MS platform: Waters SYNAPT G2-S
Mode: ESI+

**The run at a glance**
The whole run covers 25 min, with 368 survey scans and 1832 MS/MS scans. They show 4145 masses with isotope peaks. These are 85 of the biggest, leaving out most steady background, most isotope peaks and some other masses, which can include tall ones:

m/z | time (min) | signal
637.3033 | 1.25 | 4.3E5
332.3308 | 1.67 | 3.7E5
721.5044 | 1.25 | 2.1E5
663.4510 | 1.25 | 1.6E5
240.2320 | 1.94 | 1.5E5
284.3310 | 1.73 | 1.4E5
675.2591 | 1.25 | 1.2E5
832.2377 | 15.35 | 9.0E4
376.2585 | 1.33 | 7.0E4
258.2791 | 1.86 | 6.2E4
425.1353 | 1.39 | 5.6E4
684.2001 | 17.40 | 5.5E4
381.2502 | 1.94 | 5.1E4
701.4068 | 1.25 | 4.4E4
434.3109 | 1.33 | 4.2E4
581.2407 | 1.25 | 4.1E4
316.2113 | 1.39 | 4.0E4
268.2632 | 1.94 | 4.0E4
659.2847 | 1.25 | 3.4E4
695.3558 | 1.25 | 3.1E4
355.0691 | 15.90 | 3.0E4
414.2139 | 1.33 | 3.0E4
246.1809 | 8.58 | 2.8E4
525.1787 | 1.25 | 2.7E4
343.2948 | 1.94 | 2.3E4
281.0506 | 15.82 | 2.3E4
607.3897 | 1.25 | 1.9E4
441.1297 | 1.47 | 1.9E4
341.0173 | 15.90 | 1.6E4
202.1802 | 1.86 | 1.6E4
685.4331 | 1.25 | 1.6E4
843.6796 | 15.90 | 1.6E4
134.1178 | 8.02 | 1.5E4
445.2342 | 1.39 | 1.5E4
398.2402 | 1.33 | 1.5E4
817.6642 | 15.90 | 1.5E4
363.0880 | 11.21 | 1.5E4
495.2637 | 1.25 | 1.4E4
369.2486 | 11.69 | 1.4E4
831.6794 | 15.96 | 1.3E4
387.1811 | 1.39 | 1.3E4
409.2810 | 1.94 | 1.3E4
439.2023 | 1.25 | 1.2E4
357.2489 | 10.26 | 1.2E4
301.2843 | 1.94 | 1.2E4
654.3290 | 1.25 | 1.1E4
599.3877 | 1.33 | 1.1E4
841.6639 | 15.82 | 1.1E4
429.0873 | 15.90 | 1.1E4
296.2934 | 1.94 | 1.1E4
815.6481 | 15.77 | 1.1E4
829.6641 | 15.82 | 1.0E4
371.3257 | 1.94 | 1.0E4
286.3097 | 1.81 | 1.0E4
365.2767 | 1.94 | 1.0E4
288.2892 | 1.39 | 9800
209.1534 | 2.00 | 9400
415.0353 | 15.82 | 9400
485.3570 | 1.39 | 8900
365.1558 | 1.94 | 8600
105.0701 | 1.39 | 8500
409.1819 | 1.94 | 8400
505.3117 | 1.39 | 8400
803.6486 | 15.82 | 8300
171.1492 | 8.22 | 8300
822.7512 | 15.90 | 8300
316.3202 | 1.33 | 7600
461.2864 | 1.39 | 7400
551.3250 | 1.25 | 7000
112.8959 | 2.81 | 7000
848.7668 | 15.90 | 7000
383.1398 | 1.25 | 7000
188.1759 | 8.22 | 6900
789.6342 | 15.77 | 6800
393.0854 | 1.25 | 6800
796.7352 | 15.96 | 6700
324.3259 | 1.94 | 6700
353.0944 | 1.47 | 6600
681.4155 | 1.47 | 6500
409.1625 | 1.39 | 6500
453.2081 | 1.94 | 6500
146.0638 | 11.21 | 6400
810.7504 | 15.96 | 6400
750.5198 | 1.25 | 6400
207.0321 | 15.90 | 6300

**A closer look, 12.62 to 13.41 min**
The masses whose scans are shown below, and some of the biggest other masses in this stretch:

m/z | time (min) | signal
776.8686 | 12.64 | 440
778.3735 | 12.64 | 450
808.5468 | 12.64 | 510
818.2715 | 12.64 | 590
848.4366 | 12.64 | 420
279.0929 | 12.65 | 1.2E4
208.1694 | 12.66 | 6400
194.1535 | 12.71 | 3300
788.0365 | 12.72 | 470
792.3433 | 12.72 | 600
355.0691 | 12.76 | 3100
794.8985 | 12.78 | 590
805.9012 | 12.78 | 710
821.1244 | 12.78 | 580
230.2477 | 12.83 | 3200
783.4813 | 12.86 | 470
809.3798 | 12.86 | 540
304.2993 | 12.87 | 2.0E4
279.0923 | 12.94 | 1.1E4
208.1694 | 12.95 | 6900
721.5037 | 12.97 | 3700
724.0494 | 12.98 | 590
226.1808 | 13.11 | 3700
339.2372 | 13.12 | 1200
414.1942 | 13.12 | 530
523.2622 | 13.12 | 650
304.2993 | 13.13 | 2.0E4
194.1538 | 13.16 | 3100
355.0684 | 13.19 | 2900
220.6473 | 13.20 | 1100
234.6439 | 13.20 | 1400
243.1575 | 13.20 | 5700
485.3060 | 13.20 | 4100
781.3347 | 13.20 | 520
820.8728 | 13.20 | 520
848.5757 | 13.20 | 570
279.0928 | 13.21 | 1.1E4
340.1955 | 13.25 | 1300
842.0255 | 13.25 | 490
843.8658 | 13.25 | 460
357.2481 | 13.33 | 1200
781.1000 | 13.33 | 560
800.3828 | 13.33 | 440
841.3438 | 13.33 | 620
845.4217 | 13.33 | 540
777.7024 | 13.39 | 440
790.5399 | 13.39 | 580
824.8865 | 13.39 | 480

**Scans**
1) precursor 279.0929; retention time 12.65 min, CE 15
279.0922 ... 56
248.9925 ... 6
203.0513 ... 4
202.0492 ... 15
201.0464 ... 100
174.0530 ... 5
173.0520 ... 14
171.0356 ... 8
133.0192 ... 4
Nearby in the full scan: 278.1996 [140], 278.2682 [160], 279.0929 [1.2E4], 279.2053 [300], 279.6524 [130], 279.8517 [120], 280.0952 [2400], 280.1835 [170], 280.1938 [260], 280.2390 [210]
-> Tentative composition C18H16OP+. This spectrum alone may not be enough to confirm it. Confidence 0.70.
Structure candidates for C18H15OP [M+H]+, most likely first: Triphenylphosphine oxide, O=P(c1ccccc1)(c1ccccc1)c1ccccc1: 0.47 | something else: 0.53
Annotated peaks: 279.0922: C18H16OP+ precursor | 201.0464: C12H10OP+ loss of C6H6

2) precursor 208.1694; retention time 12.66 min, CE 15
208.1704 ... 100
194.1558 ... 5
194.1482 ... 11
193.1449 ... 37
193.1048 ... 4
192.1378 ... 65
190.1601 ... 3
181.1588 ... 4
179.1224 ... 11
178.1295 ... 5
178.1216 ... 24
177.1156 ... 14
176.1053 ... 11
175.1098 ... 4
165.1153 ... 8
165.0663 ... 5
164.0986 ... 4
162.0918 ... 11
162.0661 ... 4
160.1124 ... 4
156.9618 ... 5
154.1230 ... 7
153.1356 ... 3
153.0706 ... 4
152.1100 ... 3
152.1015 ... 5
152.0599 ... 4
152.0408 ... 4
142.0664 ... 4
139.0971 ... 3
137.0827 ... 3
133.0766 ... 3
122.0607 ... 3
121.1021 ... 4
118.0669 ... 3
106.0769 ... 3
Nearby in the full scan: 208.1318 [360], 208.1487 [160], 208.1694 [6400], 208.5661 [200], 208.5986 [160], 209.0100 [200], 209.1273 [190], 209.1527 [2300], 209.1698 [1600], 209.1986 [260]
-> Composition C13H22NO+; not identified further. A better scan would help confirm this.

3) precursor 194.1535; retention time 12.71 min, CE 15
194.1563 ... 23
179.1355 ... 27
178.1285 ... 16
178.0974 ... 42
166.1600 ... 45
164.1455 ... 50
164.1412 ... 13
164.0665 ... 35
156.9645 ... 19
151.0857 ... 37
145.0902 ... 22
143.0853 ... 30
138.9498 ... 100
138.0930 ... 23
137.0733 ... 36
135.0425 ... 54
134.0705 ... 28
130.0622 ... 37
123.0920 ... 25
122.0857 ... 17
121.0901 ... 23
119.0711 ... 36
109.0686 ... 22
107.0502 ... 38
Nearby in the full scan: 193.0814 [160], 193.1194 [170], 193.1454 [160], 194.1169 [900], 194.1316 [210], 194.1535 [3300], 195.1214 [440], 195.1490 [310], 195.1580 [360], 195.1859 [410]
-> Tentative composition C12H20NO+. This spectrum alone may not be enough to confirm it. Some main peaks are unassigned, so the spectrum may be mixed.

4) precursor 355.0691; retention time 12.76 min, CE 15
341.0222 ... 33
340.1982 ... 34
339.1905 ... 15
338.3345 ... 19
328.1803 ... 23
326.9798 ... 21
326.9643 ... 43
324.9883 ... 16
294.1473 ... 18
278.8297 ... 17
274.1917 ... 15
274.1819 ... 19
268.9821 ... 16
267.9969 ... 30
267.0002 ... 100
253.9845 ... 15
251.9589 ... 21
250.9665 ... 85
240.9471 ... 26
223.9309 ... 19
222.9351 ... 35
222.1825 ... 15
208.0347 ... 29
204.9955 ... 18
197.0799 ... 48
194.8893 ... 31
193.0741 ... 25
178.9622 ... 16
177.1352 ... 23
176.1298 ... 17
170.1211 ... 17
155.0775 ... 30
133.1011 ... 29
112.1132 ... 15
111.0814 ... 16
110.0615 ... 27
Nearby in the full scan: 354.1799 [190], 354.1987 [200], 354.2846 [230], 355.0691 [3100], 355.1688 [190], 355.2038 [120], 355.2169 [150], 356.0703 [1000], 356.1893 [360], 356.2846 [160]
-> Fragments with one fitting formula: 133.1011 C10H13+.

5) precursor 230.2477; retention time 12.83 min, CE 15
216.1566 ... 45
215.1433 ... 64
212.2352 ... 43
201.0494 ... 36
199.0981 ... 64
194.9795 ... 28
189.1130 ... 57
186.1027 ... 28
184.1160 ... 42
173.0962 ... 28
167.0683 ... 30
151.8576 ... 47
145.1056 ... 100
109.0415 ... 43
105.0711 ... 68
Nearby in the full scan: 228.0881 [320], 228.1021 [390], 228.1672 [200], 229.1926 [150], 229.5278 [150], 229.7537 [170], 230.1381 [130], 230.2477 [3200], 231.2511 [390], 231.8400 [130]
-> Tentative composition C14H32NO+. Some main peaks are unassigned, so the spectrum may be mixed.

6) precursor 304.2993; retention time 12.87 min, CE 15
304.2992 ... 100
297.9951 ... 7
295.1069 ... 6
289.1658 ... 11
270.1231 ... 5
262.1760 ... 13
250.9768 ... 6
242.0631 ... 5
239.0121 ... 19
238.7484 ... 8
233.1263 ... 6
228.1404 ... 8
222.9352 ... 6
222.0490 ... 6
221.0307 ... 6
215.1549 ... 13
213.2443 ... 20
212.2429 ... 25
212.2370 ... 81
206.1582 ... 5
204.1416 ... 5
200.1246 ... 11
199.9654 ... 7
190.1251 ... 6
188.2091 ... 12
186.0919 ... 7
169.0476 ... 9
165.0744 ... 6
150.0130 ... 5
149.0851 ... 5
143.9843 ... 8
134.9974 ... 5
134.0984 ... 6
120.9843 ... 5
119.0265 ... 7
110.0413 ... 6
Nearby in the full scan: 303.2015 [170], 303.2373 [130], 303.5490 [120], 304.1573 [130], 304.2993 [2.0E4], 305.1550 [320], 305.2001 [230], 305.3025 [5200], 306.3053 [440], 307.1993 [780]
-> Tentatively Benzododecinium, CCCCCCCCCCCC[N+](C)(C)Cc1ccccc1 or a related isomer (C21H38N, [M]+).

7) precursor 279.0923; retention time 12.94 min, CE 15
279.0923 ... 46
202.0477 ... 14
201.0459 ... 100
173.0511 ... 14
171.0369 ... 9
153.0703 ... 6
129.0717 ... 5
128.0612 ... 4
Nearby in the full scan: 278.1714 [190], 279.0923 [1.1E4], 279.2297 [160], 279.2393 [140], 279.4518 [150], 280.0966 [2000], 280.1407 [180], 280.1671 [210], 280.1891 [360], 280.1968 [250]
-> Mass differences fit C6H6 to 201.0459. Fragments with one fitting formula: 153.0703 C12H9+.

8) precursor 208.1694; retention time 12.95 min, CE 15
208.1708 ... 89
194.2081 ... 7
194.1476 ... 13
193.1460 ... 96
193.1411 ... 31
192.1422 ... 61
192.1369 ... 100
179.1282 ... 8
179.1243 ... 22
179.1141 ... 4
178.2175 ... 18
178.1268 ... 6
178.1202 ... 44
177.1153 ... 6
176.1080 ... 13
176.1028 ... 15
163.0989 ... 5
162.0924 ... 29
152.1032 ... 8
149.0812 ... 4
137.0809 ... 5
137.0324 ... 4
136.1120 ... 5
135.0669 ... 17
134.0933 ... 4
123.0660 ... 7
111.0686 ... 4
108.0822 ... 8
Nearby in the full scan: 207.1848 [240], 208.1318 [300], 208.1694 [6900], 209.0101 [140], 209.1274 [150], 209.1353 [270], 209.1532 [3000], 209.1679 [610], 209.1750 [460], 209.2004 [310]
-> Composition C13H22NO+; not identified further. A better scan would help confirm this.

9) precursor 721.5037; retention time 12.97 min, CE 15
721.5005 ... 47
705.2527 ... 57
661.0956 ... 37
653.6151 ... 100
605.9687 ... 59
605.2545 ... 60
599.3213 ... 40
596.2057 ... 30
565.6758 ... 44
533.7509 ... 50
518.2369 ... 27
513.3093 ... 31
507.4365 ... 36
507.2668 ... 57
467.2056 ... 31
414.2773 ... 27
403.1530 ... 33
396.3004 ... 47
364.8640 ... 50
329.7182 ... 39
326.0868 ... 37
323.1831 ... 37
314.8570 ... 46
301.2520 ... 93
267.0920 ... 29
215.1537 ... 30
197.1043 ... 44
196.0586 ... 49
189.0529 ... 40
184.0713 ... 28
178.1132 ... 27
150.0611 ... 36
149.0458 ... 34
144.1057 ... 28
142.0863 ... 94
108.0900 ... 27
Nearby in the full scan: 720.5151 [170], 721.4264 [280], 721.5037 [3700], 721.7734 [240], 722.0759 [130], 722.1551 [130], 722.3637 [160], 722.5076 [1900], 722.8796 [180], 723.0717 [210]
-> Fragments with one fitting formula: 149.0458 C6H5N4O+, 142.0863 C7H12NO2+.

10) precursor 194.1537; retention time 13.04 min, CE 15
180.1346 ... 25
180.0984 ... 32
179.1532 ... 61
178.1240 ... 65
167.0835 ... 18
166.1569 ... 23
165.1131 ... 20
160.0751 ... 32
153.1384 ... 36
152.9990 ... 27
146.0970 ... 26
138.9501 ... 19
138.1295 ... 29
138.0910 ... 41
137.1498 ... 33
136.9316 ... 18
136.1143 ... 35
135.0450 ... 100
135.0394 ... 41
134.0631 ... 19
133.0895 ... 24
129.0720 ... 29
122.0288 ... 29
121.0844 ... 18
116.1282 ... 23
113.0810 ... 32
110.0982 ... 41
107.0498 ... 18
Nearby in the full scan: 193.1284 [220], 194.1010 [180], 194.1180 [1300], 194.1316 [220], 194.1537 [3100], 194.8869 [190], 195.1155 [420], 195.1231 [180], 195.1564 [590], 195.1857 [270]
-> Tentative composition C12H20NO+. Some main peaks are unassigned, so the spectrum may be mixed. The spectrum may be mixed.

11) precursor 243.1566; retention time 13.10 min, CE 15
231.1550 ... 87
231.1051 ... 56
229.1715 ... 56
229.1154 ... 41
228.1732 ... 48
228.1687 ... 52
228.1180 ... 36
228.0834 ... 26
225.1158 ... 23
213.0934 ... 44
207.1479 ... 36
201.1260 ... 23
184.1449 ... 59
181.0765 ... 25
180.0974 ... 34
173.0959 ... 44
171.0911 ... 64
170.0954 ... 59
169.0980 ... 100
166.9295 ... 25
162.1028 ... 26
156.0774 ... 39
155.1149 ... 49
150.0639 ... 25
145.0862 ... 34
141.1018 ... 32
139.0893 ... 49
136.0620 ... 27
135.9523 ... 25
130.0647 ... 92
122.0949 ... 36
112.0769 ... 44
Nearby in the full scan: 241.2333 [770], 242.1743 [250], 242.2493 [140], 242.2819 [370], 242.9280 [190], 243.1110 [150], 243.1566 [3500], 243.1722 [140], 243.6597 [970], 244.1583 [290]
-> Likely multiply charged ion. This ion alone may not settle the call. Confidence 0.90.

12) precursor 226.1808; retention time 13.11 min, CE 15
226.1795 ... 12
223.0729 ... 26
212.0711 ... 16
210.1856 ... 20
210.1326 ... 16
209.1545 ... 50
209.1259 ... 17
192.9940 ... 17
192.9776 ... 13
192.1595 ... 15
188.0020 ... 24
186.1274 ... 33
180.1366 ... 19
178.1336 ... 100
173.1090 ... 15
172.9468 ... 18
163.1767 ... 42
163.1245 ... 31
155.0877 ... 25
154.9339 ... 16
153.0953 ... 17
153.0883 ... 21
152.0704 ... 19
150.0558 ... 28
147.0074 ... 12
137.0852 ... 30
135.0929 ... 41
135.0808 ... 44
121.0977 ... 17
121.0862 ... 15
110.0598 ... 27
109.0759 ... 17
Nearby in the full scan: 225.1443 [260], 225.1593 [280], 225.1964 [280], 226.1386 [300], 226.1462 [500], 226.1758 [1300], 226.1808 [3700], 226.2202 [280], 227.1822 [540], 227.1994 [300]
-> Tentative composition C13H24NO2+. A better scan would help confirm this. Some main peaks are unassigned, so the spectrum may be mixed. The spectrum may be mixed.

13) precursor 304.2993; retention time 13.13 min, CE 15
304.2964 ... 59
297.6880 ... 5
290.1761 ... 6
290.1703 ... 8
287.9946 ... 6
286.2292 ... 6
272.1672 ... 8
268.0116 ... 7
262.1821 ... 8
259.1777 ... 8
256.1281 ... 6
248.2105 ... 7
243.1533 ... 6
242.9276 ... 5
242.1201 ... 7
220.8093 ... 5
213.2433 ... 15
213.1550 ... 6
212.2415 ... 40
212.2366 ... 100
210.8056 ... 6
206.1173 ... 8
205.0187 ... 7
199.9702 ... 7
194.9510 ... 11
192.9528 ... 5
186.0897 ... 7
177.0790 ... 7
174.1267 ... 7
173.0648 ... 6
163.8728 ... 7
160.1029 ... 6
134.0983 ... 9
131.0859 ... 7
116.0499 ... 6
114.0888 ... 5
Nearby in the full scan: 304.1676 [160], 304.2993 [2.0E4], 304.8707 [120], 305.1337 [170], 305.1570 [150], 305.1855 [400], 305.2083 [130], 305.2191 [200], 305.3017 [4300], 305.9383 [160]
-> No confident match or formula.

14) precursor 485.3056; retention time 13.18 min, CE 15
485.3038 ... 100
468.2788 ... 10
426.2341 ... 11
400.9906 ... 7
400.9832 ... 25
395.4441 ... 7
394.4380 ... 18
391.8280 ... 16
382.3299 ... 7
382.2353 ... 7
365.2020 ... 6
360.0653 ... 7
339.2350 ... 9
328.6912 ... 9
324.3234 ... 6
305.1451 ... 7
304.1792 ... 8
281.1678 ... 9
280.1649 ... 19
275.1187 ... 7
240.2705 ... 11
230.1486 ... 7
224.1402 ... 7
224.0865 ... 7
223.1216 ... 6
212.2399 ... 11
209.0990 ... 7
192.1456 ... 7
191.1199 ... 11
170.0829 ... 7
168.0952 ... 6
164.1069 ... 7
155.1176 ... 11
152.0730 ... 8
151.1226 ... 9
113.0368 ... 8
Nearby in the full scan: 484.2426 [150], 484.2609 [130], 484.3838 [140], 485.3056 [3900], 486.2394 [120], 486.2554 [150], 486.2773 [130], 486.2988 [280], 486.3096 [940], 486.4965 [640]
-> Mass differences fit NH3 to 468.2788, C3H9N to 426.2341. Fragments with one fitting formula: 164.1069 C10H14NO+, 155.1176 C8H15N2O+, 151.1226 C9H15N2+.

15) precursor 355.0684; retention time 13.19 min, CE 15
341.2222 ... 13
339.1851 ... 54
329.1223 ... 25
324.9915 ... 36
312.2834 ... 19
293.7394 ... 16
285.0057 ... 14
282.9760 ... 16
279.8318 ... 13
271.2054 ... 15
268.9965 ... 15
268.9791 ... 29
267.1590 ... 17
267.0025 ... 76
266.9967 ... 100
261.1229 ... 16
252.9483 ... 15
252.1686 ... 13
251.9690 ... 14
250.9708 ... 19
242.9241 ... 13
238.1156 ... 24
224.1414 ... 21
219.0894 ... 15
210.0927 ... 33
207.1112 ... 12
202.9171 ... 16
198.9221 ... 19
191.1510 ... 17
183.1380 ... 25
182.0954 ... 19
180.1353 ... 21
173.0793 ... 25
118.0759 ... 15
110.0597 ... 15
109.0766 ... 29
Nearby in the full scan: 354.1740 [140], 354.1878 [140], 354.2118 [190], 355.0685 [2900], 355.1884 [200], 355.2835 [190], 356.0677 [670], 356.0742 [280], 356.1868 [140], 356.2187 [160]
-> Fragments with one fitting formula: 109.0766 C6H9N2+.

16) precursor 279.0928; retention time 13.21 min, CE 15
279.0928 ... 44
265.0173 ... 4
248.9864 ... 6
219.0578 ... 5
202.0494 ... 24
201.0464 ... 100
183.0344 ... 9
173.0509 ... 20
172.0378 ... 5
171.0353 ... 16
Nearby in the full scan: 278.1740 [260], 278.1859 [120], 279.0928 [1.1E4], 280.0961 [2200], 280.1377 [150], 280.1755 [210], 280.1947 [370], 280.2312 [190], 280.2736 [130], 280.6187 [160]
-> Ion C18H16OP+, likely [M+H]+ of C18H15OP; structure open. This spectrum alone may not be enough to confirm it. Confidence 0.71.
Annotated peaks: 279.0928: C18H16OP+ precursor | 201.0464: C12H10OP+ loss of C6H6

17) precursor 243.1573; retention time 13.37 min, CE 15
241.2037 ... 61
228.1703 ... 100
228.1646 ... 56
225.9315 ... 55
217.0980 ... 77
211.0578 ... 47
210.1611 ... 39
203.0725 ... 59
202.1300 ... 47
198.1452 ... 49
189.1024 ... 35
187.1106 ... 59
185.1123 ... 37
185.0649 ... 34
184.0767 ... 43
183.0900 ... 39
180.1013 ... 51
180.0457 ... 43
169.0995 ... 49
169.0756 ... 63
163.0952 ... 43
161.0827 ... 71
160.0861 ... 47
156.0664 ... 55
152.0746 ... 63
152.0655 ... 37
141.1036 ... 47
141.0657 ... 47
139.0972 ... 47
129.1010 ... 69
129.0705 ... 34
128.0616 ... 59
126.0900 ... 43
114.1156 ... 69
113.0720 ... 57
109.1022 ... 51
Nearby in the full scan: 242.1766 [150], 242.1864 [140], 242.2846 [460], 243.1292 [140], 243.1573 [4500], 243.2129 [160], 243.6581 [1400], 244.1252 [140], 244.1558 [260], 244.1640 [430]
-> Likely multiply charged ion. This ion alone may not settle the call. Confidence 0.90.

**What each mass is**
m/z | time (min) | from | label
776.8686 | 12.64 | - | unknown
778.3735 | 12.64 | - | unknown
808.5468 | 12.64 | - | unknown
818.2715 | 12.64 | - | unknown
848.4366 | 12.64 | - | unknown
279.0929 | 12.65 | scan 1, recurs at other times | tentatively C18H16OP+ (perhaps background, or a peak's tail)
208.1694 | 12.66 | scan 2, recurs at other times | probably C13H22NO+ (perhaps background, or a peak's tail)
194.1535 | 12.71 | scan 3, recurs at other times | tentatively C12H20NO+ (the spectrum may be mixed) (perhaps background, or a peak's tail)
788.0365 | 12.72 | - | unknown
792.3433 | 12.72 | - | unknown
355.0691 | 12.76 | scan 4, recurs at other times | unknown (perhaps background, or a peak's tail)
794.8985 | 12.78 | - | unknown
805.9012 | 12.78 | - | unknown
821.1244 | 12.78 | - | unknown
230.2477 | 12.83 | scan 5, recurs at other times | tentatively C14H32NO+ (the spectrum may be mixed) (perhaps background, or a peak's tail)
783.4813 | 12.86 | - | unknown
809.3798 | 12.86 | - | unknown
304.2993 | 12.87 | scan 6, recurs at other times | tentatively Benzododecinium or an isomer, C21H38N [M]+, usually a lab contaminant (perhaps background, or a peak's tail)
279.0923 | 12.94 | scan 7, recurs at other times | unknown (perhaps background, or a peak's tail)
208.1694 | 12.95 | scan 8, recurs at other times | probably C13H22NO+ (perhaps background, or a peak's tail)
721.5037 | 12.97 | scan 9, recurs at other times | unknown (perhaps background, or a peak's tail)
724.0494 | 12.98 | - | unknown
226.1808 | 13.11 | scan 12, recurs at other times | tentatively C13H24NO2+ (the spectrum may be mixed) (perhaps background, or a peak's tail)
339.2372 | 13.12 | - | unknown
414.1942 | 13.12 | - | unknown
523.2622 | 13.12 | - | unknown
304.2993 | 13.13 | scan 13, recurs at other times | unknown (perhaps background, or a peak's tail)
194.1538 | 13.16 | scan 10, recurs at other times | tentatively C12H20NO+ (the spectrum may be mixed) (perhaps background, or a peak's tail)
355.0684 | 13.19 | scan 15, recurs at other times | unknown (perhaps background, or a peak's tail)
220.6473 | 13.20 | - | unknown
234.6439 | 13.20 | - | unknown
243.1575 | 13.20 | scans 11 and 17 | probably a multiply charged ion
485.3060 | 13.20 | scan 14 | unknown
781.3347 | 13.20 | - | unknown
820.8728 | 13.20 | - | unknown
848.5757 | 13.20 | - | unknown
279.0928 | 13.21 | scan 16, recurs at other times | probably C18H15OP [M+H]+ (perhaps background, or a peak's tail)
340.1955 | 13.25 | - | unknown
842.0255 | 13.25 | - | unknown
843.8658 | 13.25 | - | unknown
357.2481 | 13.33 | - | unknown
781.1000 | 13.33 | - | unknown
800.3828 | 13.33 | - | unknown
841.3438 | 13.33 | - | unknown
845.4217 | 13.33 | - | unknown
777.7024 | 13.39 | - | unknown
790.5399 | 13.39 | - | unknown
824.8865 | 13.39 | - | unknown